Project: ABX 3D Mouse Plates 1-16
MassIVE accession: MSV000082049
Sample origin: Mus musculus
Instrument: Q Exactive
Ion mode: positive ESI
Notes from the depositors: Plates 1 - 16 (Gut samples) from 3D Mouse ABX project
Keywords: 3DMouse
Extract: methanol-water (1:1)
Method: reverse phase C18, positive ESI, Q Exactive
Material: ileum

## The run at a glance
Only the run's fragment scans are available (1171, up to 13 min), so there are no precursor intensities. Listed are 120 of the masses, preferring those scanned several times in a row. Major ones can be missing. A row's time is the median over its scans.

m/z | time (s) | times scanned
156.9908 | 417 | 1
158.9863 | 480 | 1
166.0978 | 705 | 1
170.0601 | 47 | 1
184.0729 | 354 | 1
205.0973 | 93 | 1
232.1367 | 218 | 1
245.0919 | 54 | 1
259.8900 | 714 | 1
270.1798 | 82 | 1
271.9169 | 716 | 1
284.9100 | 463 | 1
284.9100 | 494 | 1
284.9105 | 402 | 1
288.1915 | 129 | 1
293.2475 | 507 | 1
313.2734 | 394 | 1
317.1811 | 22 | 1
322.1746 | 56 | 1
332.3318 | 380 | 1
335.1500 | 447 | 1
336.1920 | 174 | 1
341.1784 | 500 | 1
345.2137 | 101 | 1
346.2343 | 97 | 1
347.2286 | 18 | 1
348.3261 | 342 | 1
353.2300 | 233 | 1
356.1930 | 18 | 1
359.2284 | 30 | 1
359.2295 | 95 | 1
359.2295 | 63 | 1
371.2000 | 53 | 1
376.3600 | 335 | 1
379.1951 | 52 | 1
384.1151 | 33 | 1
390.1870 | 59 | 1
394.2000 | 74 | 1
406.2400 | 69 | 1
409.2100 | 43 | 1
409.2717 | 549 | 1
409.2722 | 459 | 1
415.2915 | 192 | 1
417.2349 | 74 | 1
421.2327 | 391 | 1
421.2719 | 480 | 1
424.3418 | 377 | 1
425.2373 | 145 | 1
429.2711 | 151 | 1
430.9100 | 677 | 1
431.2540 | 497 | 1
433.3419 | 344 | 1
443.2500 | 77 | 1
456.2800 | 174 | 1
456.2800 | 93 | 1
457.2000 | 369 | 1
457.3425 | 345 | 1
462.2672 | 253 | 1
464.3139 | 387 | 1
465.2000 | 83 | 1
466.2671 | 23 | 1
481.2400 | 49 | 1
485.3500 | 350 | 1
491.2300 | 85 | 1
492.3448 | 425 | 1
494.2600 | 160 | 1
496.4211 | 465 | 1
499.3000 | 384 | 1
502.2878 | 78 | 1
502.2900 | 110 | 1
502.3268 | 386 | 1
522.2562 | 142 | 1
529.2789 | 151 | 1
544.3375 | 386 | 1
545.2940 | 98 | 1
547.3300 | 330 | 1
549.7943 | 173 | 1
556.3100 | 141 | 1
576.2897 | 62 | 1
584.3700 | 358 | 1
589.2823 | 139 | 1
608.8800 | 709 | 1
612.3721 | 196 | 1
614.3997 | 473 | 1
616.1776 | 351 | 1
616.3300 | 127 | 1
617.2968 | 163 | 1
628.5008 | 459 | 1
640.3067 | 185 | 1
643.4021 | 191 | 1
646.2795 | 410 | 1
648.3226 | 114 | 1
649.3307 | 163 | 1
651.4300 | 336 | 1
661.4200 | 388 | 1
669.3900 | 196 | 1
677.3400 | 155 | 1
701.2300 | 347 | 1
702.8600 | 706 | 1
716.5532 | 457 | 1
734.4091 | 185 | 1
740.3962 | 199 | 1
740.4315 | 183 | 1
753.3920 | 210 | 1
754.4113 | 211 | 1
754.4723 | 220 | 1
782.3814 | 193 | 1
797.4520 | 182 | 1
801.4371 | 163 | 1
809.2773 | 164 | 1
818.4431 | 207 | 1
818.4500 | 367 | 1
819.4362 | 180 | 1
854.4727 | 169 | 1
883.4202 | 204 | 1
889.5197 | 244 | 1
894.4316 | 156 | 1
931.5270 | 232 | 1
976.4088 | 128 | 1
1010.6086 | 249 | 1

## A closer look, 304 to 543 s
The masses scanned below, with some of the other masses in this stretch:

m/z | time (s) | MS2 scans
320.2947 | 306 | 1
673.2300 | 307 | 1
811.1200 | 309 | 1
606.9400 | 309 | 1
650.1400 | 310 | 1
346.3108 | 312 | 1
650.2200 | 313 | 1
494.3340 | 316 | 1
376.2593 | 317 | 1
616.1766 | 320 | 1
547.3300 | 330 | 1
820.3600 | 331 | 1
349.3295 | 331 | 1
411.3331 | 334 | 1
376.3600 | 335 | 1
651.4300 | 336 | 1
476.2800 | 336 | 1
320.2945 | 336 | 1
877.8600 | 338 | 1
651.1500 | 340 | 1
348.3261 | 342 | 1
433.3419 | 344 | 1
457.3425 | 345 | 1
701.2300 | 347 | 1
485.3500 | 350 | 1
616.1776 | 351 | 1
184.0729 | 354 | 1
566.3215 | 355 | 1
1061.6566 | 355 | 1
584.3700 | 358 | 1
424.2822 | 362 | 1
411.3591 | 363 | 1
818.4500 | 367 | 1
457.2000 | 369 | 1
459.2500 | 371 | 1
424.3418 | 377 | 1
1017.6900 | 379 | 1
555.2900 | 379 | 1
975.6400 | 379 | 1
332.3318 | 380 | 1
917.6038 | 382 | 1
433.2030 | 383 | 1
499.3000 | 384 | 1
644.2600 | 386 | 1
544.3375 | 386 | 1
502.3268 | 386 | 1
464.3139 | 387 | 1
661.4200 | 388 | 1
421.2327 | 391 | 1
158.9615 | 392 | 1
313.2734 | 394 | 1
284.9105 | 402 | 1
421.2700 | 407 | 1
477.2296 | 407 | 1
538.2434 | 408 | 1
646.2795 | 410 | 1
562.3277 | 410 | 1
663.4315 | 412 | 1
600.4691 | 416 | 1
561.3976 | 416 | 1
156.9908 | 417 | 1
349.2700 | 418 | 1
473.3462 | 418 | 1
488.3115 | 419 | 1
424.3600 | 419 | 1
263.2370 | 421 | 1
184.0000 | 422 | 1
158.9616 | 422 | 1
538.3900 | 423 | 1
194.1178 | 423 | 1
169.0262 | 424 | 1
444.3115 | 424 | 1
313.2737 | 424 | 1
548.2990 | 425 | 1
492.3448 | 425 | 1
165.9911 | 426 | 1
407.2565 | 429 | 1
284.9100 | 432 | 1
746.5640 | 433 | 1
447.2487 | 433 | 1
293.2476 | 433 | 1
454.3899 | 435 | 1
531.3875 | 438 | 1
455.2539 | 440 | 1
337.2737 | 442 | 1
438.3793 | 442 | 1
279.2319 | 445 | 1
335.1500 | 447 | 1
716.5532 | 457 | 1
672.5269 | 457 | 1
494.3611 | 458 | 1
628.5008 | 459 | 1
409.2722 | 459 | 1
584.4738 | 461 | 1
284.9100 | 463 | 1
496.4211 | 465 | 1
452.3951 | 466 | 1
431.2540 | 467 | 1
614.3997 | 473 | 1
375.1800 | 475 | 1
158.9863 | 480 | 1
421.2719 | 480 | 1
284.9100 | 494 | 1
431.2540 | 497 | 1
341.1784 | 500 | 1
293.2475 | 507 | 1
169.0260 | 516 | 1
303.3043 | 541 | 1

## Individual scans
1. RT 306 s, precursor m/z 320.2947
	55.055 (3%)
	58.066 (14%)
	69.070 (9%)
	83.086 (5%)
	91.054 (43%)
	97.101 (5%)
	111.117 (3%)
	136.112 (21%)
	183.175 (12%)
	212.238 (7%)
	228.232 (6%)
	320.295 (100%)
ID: C21H38NO+; most likely C21H38NO as [M]+. No structure assigned. Estimated probability 0.90.
Peak formulas, by exact mass:
- 320.295 C21H38NO+ (precursor)
- 228.232 C14H30NO+ loss of C7H8
- 212.238 C14H30N+
- 183.175 C12H23O+
- 136.112 C9H14N+
- 111.117 C8H15+
- 97.101 C7H13+
- 91.054 C7H7+
- 83.086 C6H11+
- 69.070 C5H9+
- 58.066 C3H8N+
- 55.055 C4H7+

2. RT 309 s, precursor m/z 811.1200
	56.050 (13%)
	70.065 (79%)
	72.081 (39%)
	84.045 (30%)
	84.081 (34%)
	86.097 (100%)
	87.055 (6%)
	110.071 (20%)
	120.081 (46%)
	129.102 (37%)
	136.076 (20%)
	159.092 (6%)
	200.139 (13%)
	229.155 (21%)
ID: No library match. No formula scored well. Low-mass fragments fit 159.092 C10H11N2+, 136.076 C8H10NO+, 120.081 C8H10N+, 110.071 C5H8N3+, 87.055 C3H7N2O+, 86.097 C5H12N+, 84.081 C5H10N+, 84.045 C4H6NO+, 72.081 C4H10N+, 70.065 C4H8N+, 56.050 C3H6N+. Possible markers: 136.076 (tyrosine immonium), 120.081 (phenylalanine immonium), 110.071 (histidine immonium).

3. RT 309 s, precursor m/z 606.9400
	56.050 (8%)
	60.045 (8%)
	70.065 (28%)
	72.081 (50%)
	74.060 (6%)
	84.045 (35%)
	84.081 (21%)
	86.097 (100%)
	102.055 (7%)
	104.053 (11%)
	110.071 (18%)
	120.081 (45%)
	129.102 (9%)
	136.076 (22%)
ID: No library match. No formula scored well. Low-mass fragments fit 136.076 C8H10NO+, 120.081 C8H10N+, 110.071 C5H8N3+, 102.055 C4H8NO2+, 86.097 C5H12N+, 84.081 C5H10N+, 84.045 C4H6NO+, 74.060 C3H8NO+, 72.081 C4H10N+, 70.065 C4H8N+, 60.045 C2H6NO+, 56.050 C3H6N+. Possible markers: 136.076 (tyrosine immonium), 120.081 (phenylalanine immonium), 110.071 (histidine immonium).

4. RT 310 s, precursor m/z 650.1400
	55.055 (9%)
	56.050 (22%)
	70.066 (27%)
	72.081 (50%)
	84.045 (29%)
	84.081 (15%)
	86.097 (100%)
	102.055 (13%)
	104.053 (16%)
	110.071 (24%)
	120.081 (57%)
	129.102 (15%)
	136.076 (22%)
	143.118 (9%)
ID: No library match. No formula scored well. Low-mass fragments fit 136.076 C8H10NO+, 120.081 C8H10N+, 110.071 C5H8N3+, 102.055 C4H8NO2+, 86.097 C5H12N+, 84.081 C5H10N+, 84.045 C4H6NO+, 72.081 C4H10N+, 70.066 C4H8N+, 56.050 C3H6N+, 55.055 C4H7+. Possible markers: 136.076 (tyrosine immonium), 120.081 (phenylalanine immonium), 110.071 (histidine immonium).

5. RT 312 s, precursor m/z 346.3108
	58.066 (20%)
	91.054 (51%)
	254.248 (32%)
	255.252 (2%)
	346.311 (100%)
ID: [M]+ of C23H40NO; a weak lead is CC(=O)CCCCCCCCCCCC[N+](C)(C)Cc1ccccc1 or something close to it. Estimated probability 0.62.
Peak formulas, by exact mass:
- 346.311 C23H40NO+ (precursor)
- 254.248 C16H32NO+ loss of C7H8
- 91.054 C7H7+
- 58.066 C3H8N+

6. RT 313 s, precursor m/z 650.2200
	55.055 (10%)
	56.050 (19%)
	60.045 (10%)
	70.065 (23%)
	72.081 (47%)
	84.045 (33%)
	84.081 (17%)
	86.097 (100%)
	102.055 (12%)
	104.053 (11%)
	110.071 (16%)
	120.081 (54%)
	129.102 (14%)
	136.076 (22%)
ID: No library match. Candidate ion formulas, none certain: C29H36N3O14+ 0.12; C30H40N3O9S2+ 0.10. Low-mass fragments fit 136.076 C8H10NO+, 120.081 C8H10N+, 110.071 C5H8N3+, 102.055 C4H8NO2+, 86.097 C5H12N+, 84.081 C5H10N+, 84.045 C4H6NO+, 72.081 C4H10N+, 70.065 C4H8N+, 60.045 C2H6NO+, 56.050 C3H6N+, 55.055 C4H7+. Possible markers: 136.076 (tyrosine immonium), 120.081 (phenylalanine immonium), 110.071 (histidine immonium).

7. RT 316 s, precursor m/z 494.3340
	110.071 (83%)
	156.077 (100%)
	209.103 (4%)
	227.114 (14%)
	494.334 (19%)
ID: [M+H]+ of C25H43N5O5; a weak lead is CCCCCCCCCCCCCC(=O)NCC(=O)NC(C)C(=O)NC(Cc1cnc[nH]1)C(=O)O or something close to it. Estimated probability 0.66.
Peak formulas, by exact mass:
- 494.334 C25H44N5O5+ (precursor)
- 227.114 C9H15N4O3+
- 209.103 C9H13N4O2+
- 156.077 C6H10N3O2+
- 110.071 C5H8N3+

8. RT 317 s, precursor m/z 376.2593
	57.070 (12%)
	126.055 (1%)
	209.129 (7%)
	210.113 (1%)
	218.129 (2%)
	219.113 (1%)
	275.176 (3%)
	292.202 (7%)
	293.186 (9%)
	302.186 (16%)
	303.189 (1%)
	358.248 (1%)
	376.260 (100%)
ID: Likely CC(C)(C)C(=O)Nc1cc(NC(=O)C(C)(C)C)cc(NC(=O)C(C)(C)C)c1 (C21H33N3O3, [M+H]+). Estimated probability 0.76. Class: Benzene and substituted derivatives.
Possible structures for C21H33N3O3 [M+H]+ (probability):
- CC(C)(C)C(=O)Nc1cc(NC(=O)C(C)(C)C)cc(NC(=O)C(C)(C)C)c1: 76%
- other: 24%
Peak formulas, by exact mass:
- 376.260 C21H34N3O3+ (precursor)
- 358.248 C21H32N3O2+ loss of H2O
- 302.186 C17H24N3O2+ loss of C4H10O
- 293.186 C16H25N2O3+ loss of C5H9N
- 292.202 C16H26N3O2+ (piece *Nc1cc(NC(=O)C(C)(C)C)cc(NC(=O)C(C)(C)C)c1)
- 275.176 C16H23N2O2+ (piece *c1cc(NC(=O)C(C)(C)C)cc(NC(=O)C(C)(C)C)c1)
- 219.113 C12H15N2O2+
- 218.129 C12H16N3O+
- 210.113 C11H16NO3+
- 209.129 C11H17N2O2+
- 126.055 C6H8NO2+
- 57.070 C4H9+ (piece *C(C)(C)C)

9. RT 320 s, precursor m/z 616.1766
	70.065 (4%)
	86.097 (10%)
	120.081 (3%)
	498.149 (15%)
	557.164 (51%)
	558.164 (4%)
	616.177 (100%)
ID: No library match. Candidate ion formulas, none certain: C28H30N3O13+ 0.09. Low-mass fragments fit 120.081 C8H10N+, 86.097 C5H12N+, 70.065 C4H8N+. Possible markers: 86.097 (leucine or isoleucine immonium).

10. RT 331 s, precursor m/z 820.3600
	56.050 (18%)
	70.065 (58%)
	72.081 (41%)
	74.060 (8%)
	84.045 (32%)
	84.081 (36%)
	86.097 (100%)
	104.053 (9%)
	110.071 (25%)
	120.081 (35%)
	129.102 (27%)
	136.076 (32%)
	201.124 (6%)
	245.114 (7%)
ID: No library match. No formula scored well. Low-mass fragments fit 136.076 C8H10NO+, 120.081 C8H10N+, 110.071 C5H8N3+, 86.097 C5H12N+, 84.081 C5H10N+, 84.045 C4H6NO+, 74.060 C3H8NO+, 72.081 C4H10N+, 70.065 C4H8N+, 56.050 C3H6N+. Possible markers: 136.076 (tyrosine immonium), 120.081 (phenylalanine immonium), 110.071 (histidine immonium).

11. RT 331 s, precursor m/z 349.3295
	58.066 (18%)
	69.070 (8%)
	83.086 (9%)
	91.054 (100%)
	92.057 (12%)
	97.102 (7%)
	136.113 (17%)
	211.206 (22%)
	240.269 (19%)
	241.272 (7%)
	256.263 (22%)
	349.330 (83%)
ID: C23H42NO+; most likely C23H42NO as [M]+. No structure assigned. Estimated probability 0.86. Class: Benzene and substituted derivatives. What was isolated is the M+1 isotope of that ion.

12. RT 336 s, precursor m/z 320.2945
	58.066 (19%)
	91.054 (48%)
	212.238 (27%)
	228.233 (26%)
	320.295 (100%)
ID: C21H38NO+; most likely C21H38NO as [M]+. No structure assigned. Estimated probability 0.93.
Peak formulas, by exact mass:
- 320.295 C21H38NO+ (precursor)
- 228.233 C14H30NO+ loss of C7H8
- 212.238 C14H30N+
- 91.054 C7H7+
- 58.066 C3H8N+

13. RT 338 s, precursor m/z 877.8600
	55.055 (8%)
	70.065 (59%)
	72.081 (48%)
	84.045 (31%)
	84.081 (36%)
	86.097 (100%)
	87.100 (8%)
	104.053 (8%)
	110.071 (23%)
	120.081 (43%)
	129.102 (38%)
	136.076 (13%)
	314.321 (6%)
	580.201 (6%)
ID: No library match. No formula scored well. Low-mass fragments fit 136.076 C8H10NO+, 120.081 C8H10N+, 110.071 C5H8N3+, 86.097 C5H12N+, 84.081 C5H10N+, 84.045 C4H6NO+, 72.081 C4H10N+, 70.065 C4H8N+, 55.055 C4H7+. Possible markers: 120.081 (phenylalanine immonium), 110.071 (histidine immonium), 86.097 (leucine or isoleucine immonium).

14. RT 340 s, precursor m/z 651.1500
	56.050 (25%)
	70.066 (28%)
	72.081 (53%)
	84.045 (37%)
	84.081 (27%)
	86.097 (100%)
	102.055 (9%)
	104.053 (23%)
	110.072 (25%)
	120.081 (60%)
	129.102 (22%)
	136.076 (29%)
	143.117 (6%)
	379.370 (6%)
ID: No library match. No formula scored well. Low-mass fragments fit 136.076 C8H10NO+, 120.081 C8H10N+, 110.072 C5H8N3+, 102.055 C4H8NO2+, 86.097 C5H12N+, 84.081 C5H10N+, 84.045 C4H6NO+, 72.081 C4H10N+, 70.066 C4H8N+, 56.050 C3H6N+. Possible markers: 136.076 (tyrosine immonium), 120.081 (phenylalanine immonium), 110.072 (histidine immonium).

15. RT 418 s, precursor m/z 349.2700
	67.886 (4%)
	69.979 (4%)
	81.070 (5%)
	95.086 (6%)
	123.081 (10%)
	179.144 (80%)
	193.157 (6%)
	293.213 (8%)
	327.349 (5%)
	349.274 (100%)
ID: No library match. No formula scored well. Low-mass fragments fit 123.081 C8H11O+, 95.086 C7H11+, 81.070 C6H9+.

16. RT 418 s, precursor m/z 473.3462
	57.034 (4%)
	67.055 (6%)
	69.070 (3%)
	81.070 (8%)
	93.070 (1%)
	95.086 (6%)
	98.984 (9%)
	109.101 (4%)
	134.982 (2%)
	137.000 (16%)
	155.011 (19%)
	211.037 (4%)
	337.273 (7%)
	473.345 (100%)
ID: Ion formula probably C24H50NaO7+. Another ion of the same compound would help confirm this. Estimated probability 0.63.
Peak formulas, by exact mass:
- 473.345 C24H50NaO7+ (precursor)
- 109.101 C8H13+
- 95.086 C7H11+
- 93.070 C7H9+
- 81.070 C6H9+
- 69.070 C5H9+
- 67.055 C5H7+
- 57.034 C3H5O+

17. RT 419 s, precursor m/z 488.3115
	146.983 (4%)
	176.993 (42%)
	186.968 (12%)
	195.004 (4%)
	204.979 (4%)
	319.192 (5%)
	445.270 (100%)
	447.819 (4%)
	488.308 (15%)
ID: Ion formula C23H48NNaO6P+; adduct and structure open. This scan alone may not settle the call. Estimated probability 0.97.
Peak formulas, by exact mass:
- 488.308 C23H48NNaO6P+ (precursor)
- 445.270 C21H43NaO6P+ loss of C2H5N
- 195.004 C3H9NaO6P+
- 176.993 C3H7NaO5P+
- 146.983 C2H5NaO4P+

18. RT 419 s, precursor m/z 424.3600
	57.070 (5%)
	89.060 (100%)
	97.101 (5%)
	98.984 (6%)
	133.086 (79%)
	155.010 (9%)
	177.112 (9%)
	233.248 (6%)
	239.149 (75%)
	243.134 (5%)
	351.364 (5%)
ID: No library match. No formula scored well. Low-mass fragments fit 133.086 C6H13O3+, 97.101 C7H13+, 89.060 C4H9O2+, 57.070 C4H9+. Possible markers: 133.086 (polyethylene glycol unit), 89.060 (polyethylene glycol unit).

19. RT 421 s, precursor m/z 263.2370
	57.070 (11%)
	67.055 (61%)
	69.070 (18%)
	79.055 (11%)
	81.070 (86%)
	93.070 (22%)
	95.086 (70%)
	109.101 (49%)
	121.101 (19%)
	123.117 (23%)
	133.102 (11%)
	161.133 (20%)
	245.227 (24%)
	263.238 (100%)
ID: Ion formula C18H31O+; adduct and structure open. Estimated probability 1.00.
Peak formulas, by exact mass:
- 263.238 C18H31O+ (precursor)
- 245.227 C18H29+ loss of H2O
- 161.133 C12H17+
- 133.102 C10H13+
- 123.117 C9H15+
- 121.101 C9H13+
- 109.101 C8H13+
- 95.086 C7H11+
- 93.070 C7H9+
- 81.070 C6H9+
- 79.055 C6H7+
- 69.070 C5H9+
- 67.055 C5H7+
- 57.070 C4H9+

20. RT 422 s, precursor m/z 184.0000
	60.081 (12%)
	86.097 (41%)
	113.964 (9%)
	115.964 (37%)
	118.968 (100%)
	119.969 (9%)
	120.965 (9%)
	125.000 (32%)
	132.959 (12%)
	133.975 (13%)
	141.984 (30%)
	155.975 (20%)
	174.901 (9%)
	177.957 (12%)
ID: Reads as inorganic or metal-containing ion. Estimated probability 0.80.

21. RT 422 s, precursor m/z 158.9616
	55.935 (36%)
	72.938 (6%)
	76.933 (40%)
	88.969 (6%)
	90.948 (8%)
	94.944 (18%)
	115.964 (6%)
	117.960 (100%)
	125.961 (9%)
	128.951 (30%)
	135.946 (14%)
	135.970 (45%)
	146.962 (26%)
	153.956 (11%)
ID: Reads as salt cluster ion. Estimated probability 0.80.

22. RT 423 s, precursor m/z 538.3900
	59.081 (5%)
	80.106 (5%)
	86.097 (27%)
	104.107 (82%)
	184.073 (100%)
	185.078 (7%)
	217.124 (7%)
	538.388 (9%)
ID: Tentatively the lipid LPC 19:0 (C27H56NO7P, [M+H]+). Estimated probability 0.55.
Peak formulas, by exact mass:
- 538.388 C27H57NO7P+ (precursor)
- 184.073 C5H15NO4P+
- 104.107 C5H14NO+
- 86.097 C5H12N+

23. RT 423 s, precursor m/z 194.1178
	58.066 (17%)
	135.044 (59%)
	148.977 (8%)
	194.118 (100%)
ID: [M]+ of C11H16NO2; best candidate, uncertain: (4-carboxyphenyl)methyl-trimethylazanium, C[N+](C)(C)Cc1ccc(C(=O)O)cc1. Estimated probability 0.57.
Possible structures for C11H16NO2 [M]+ (probability):
- (4-carboxyphenyl)methyl-trimethylazanium, C[N+](C)(C)Cc1ccc(C(=O)O)cc1: 57%
- (3-carboxyphenyl)methyl-trimethylazanium, C[N+](C)(C)Cc1cccc(C(=O)O)c1: 6%
- other: 37%
Peak formulas, by exact mass:
- 194.118 C11H16NO2+ (precursor)
- 135.044 C8H7O2+ loss of C3H9N
- 58.066 C3H8N+

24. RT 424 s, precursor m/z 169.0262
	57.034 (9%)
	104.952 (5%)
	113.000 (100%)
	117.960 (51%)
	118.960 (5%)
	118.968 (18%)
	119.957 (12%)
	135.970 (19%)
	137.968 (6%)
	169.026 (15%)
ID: Ion formula C4H10O5P+; adduct and structure open. This scan alone may not settle the call.

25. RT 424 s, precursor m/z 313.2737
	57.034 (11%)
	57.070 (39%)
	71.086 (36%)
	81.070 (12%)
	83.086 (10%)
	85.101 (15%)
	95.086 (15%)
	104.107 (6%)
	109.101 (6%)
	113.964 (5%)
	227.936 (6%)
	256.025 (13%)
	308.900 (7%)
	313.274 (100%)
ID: Probably MG 16:0, C19H38O4, as [M+H-H2O]+. Estimated probability 0.80.
Peak formulas, by exact mass:
- 313.274 C19H37O3+ (precursor)
- 109.101 C8H13+
- 95.086 C7H11+
- 85.101 C6H13+
- 83.086 C6H11+
- 81.070 C6H9+
- 71.086 C5H11+
- 57.070 C4H9+
- 57.034 C3H5O+

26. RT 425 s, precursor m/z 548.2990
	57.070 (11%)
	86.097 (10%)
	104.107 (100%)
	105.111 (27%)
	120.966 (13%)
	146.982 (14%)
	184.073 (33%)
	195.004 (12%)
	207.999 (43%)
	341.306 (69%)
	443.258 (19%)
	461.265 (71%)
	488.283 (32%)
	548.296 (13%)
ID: Tentatively the lipid LPS 18:0 (C24H48NO9P, [M+Na]+). Estimated probability 0.66.
Peak formulas, by exact mass:
- 548.296 C24H48NNaO9P+ (precursor)
- 443.258 C23H40O6P+
- 341.306 C21H41O3+
- 207.999 C3H8NNaO6P+
- 195.004 C3H9NaO6P+
- 146.982 C2H5NaO4P+
- 104.107 C5H14NO+
- 86.097 C5H12N+
- 57.070 C4H9+

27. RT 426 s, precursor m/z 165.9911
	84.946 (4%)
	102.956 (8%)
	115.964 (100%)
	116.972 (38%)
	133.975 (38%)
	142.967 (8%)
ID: Reads as inorganic or metal-containing ion. Estimated probability 0.80.

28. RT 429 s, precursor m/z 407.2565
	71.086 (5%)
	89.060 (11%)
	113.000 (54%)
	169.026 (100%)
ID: C20H40O6P+; most likely C20H39O6P as [M+H]+. No structure assigned. Estimated probability 0.80.
Possible structures (probability):
- CCCCCCCCCCCCCCCC(=O)OCC1COP(=O)(OC)O1 as [M+H]+ (in silico): 16%
- CCCCCCCCCCCCCCCC(=O)OCC(O)COP(=O)(O)OC as [M+H-H2O]+: 9%
- other: 75%
Peak formulas, by exact mass:
- 169.026 C4H10O5P+
- 113.000 CH6O4P+
- 89.060 C4H9O2+
- 71.086 C5H11+

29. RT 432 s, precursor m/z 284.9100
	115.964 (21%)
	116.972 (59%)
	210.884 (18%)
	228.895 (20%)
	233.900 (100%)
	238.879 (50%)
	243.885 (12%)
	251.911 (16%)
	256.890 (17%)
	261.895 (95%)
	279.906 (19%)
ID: Reads as inorganic or metal-containing ion. Estimated probability 0.80.

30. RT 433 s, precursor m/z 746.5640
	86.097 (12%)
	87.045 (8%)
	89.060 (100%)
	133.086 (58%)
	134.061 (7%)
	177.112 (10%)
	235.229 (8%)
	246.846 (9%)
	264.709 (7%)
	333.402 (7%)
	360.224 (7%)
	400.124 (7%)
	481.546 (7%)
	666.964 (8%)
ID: [M+NH4]+ of C37H76O13; a weak lead is CCCCCCCCCCCCCOCCOCCOCCOCCOCCOCCOCCOCCOCCOCCOCCOCCO or something close to it. This scan alone may not settle the call. Estimated probability 0.52.
Possible structures for C37H76O13 [M+NH4]+ (probability):
- CCCCCCCCCCCCCOCCOCCOCCOCCOCCOCCOCCOCCOCCOCCOCCOCCO: 35%
- CC(C)CCCCCCCCCCOCCOCCOCCOCCOCCOCCOCCOCCOCCOCCOCCOCCO: 4%
- other: 61%
Peak formulas, by exact mass:
- 177.112 C8H17O4+
- 133.086 C6H13O3+
- 89.060 C4H9O2+
- 87.045 C4H7O2+

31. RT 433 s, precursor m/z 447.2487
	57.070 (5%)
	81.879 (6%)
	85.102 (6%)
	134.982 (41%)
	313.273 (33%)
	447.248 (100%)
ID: [M+Na]+ of C20H41O7P; a weak lead is CCCCCCCCCCCCCCCC(=O)OCC(O)COP(=O)(O)OC or something close to it. This scan alone may not settle the call. Estimated probability 0.54.
Peak formulas, by exact mass:
- 447.248 C20H41NaO7P+ (precursor)
- 313.273 C19H37O3+
- 134.982 CH5NaO4P+
- 85.102 C6H13+
- 57.070 C4H9+

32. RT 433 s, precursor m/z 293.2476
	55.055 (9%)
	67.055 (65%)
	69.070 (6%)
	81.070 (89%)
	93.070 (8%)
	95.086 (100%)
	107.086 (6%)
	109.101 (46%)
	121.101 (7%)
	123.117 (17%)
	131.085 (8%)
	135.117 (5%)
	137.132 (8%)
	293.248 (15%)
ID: Tentatively the lipid FA 18:3 methyl ester (C19H32O2, [M+H]+). Estimated probability 0.54.
Peak formulas, by exact mass:
- 293.248 C19H33O2+ (precursor)
- 137.132 C10H17+
- 135.117 C10H15+
- 131.085 C10H11+
- 123.117 C9H15+
- 121.101 C9H13+
- 109.101 C8H13+
- 107.086 C8H11+
- 95.086 C7H11+
- 93.070 C7H9+
- 81.070 C6H9+
- 69.070 C5H9+
- 67.055 C5H7+
- 55.055 C4H7+

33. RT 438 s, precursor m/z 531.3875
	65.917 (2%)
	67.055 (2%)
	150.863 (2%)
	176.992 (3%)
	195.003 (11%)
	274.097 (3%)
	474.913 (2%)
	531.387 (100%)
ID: Ion formula probably C27H56NaO8+. Another ion of the same compound would help confirm this.

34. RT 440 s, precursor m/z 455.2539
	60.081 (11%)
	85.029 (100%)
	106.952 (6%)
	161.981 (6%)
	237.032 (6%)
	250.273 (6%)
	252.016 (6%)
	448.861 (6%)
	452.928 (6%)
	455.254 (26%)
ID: Ion formula probably C26H35N2O5+. Estimated probability 0.66.
Possible structures for C26H35N2O5 [M]+ (probability):
- CCCCCCOc1cccc(C#Cc2ccc(C(=O)NC(CC(=O)O)C[N+](C)(C)C)o2)c1: 25%
- other: 75%
Peak formulas, by exact mass:
- 455.254 C26H35N2O5+ (precursor)
- 85.029 C4H5O2+
- 60.081 C3H10N+

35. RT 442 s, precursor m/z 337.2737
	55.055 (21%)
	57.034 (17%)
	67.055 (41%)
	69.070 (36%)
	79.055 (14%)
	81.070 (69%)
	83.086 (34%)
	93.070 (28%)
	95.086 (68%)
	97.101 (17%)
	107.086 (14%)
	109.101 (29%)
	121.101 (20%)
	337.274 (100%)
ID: Probably MG 18:2, C21H38O4, as [M+H-H2O]+. Estimated probability 0.70.
Peak formulas, by exact mass:
- 337.274 C21H37O3+ (precursor)
- 121.101 C9H13+
- 109.101 C8H13+
- 107.086 C8H11+
- 97.101 C7H13+
- 95.086 C7H11+
- 93.070 C7H9+
- 83.086 C6H11+
- 81.070 C6H9+
- 79.055 C6H7+
- 69.070 C5H9+
- 67.055 C5H7+
- 57.034 C3H5O+
- 55.055 C4H7+

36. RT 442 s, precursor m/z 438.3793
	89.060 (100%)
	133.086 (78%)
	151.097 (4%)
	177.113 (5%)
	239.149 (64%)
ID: C23H52NO6+; most likely C23H48O6 as [M+NH4]+. No structure assigned. Estimated probability 0.89.
Possible structures for C23H48O6 [M+NH4]+ (probability):
- 2-[2-[2-[2-(2-tridecoxyethoxy)ethoxy]ethoxy]ethoxy]ethanol, CCCCCCCCCCCCCOCCOCCOCCOCCOCCO: 20%
- CCCCCCCCCCCC(C)OCCOCCOCCOCCOCCO (in silico): 11%
- other: 69%
Peak formulas, by exact mass:
- 239.149 C10H23O6+
- 151.097 C6H15O4+

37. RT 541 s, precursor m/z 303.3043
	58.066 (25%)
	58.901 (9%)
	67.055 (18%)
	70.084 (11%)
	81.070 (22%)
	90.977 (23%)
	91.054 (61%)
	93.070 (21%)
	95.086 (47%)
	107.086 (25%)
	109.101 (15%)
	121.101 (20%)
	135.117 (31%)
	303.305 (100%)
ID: Ion formula probably C22H39+. Estimated probability 0.71.
Possible structures for C22H40O [M+H-H2O]+ (probability):
- 2-ethyl-3-[(2Z,5Z)-octadeca-2,5-dienyl]oxirane, CCCCCCCCCCCCC=CCC=CCC1OC1CC: 8%
- docosa-2,4-dienal, CCCCCCCCCCCCCCCCCC=CC=CC=O: 5%
- 2-dodecyl-3-[(2Z,5Z)-octa-2,5-dienyl]oxirane, CCC=CCC=CCC1OC1CCCCCCCCCCCC: 4%
- 2-pentadec-2-enyl-3-pent-2-enyloxirane, CCC=CCC1OC1CC=CCCCCCCCCCCCC: 4%
- C#CC(O)C=CCCCCCCCCCCCCCCCCC (in silico): 3%
- other: 76%
Peak formulas, by exact mass:
- 303.305 C22H39+ (precursor)
- 135.117 C10H15+
- 121.101 C9H13+
- 109.101 C8H13+
- 107.086 C8H11+
- 95.086 C7H11+
- 93.070 C7H9+
- 91.054 C7H7+
- 81.070 C6H9+
- 67.055 C5H7+

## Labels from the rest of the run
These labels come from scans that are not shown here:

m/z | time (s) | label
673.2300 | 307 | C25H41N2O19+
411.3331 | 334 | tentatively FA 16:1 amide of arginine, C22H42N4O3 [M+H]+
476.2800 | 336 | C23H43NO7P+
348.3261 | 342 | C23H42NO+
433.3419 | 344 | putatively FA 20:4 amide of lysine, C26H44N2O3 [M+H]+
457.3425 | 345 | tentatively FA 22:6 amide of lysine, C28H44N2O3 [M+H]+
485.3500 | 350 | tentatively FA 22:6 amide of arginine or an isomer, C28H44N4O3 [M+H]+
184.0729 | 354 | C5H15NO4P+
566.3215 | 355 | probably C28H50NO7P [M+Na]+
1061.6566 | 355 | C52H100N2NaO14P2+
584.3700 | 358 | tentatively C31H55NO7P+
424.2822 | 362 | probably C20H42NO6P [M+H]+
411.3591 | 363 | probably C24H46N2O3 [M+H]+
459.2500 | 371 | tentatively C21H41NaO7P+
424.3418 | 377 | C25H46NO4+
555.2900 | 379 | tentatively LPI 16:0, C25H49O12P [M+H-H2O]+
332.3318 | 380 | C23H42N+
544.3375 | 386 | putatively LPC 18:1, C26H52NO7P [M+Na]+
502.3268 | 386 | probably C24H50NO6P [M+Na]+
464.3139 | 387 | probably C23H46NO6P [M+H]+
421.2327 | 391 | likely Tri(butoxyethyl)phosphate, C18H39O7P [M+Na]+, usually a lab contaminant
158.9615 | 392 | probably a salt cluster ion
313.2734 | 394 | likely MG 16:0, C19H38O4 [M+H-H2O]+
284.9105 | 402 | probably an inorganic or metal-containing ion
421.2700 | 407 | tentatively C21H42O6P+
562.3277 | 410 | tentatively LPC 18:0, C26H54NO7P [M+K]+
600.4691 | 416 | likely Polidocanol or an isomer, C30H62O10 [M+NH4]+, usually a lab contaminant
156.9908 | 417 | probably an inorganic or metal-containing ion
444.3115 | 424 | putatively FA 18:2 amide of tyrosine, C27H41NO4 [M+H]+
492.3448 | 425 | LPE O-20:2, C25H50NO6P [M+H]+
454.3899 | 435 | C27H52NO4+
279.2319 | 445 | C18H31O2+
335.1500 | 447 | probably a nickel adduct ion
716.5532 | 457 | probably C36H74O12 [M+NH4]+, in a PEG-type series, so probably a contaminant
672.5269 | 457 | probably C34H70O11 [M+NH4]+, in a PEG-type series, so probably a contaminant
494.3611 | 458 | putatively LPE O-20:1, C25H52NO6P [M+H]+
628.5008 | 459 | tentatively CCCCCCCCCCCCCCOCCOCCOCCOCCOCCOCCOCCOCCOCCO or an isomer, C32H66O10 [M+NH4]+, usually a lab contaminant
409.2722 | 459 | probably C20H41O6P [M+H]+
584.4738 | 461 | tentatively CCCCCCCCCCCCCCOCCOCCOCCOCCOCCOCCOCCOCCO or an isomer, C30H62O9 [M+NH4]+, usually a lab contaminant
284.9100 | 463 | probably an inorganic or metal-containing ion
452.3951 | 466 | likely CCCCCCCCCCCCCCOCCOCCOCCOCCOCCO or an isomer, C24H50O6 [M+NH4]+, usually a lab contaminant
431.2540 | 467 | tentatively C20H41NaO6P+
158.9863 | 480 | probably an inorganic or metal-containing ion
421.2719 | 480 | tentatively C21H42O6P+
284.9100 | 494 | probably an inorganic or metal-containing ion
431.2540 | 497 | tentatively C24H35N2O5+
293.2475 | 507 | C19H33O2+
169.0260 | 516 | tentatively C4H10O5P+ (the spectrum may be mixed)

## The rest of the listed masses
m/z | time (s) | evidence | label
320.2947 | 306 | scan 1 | probably C21H38NO [M]+
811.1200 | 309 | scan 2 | unlabelled
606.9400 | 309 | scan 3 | unlabelled
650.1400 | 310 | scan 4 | unlabelled
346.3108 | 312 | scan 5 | tentatively CC(=O)CCCCCCCCCCCC[N+](C)(C)Cc1ccccc1 or an isomer, C23H40NO [M]+, usually a lab contaminant
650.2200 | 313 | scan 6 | unlabelled
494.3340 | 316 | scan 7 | tentatively CCCCCCCCCCCCCC(=O)NCC(=O)NC(C)C(=O)NC(Cc1cnc[nH]1)C(=O)O or an isomer, C25H43N5O5 [M+H]+
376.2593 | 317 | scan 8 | likely CC(C)(C)C(=O)Nc1cc(NC(=O)C(C)(C)C)cc(NC(=O)C(C)(C)C)c1, C21H33N3O3 [M+H]+, usually a lab contaminant
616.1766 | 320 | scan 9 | unlabelled
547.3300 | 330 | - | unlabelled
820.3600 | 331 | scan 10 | unlabelled
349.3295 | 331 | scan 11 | perhaps an isotope peak of C23H42NO+
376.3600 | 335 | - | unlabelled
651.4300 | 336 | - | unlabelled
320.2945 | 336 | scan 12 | probably C21H38NO [M]+
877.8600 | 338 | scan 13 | unlabelled
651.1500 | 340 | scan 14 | unlabelled
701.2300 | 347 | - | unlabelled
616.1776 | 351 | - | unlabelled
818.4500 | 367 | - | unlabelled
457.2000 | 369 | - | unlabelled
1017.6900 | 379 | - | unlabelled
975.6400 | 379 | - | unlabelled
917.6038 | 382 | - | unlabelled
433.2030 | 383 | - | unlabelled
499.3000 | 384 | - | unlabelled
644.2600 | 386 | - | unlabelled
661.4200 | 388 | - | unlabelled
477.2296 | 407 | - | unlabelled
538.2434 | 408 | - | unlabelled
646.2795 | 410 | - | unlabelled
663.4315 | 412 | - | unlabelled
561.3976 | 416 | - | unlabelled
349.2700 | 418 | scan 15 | unlabelled
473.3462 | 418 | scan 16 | tentatively C24H50NaO7+
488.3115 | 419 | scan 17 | probably C23H48NNaO6P+
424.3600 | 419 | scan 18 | unlabelled
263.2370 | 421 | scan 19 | C18H31O+
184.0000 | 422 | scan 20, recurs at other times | probably an inorganic or metal-containing ion (perhaps background, or a peak's tail)
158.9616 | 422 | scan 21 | probably a salt cluster ion
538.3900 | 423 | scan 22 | tentatively LPC 19:0, C27H56NO7P [M+H]+
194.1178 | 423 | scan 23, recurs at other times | tentatively (4-carboxyphenyl)methyl-trimethylazanium, C11H16NO2 [M]+, usually a lab contaminant (perhaps background, or a peak's tail)
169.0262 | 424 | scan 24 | probably C4H10O5P+
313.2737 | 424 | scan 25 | likely MG 16:0, C19H38O4 [M+H-H2O]+
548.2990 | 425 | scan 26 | tentatively LPS 18:0, C24H48NO9P [M+Na]+
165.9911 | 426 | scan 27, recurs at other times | probably an inorganic or metal-containing ion (perhaps background, or a peak's tail)
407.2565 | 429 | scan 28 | probably C20H39O6P [M+H]+
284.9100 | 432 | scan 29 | probably an inorganic or metal-containing ion
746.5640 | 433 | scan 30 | tentatively CCCCCCCCCCCCCOCCOCCOCCOCCOCCOCCOCCOCCOCCOCCOCCOCCO or an isomer, C37H76O13 [M+NH4]+, usually a lab contaminant
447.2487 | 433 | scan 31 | tentatively CCCCCCCCCCCCCCCC(=O)OCC(O)COP(=O)(O)OC or an isomer, C20H41O7P [M+Na]+
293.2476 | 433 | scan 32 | tentatively FA 18:3 methyl ester, C19H32O2 [M+H]+
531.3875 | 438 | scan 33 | tentatively C27H56NaO8+
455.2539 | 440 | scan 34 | tentatively C26H35N2O5+
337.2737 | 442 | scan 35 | likely MG 18:2, C21H38O4 [M+H-H2O]+
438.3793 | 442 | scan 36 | probably C23H48O6 [M+NH4]+
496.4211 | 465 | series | probably an ethoxylated polymer, one of a series with steps of C2H4O
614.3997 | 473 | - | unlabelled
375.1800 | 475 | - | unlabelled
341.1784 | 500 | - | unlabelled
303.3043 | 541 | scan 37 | tentatively C22H39+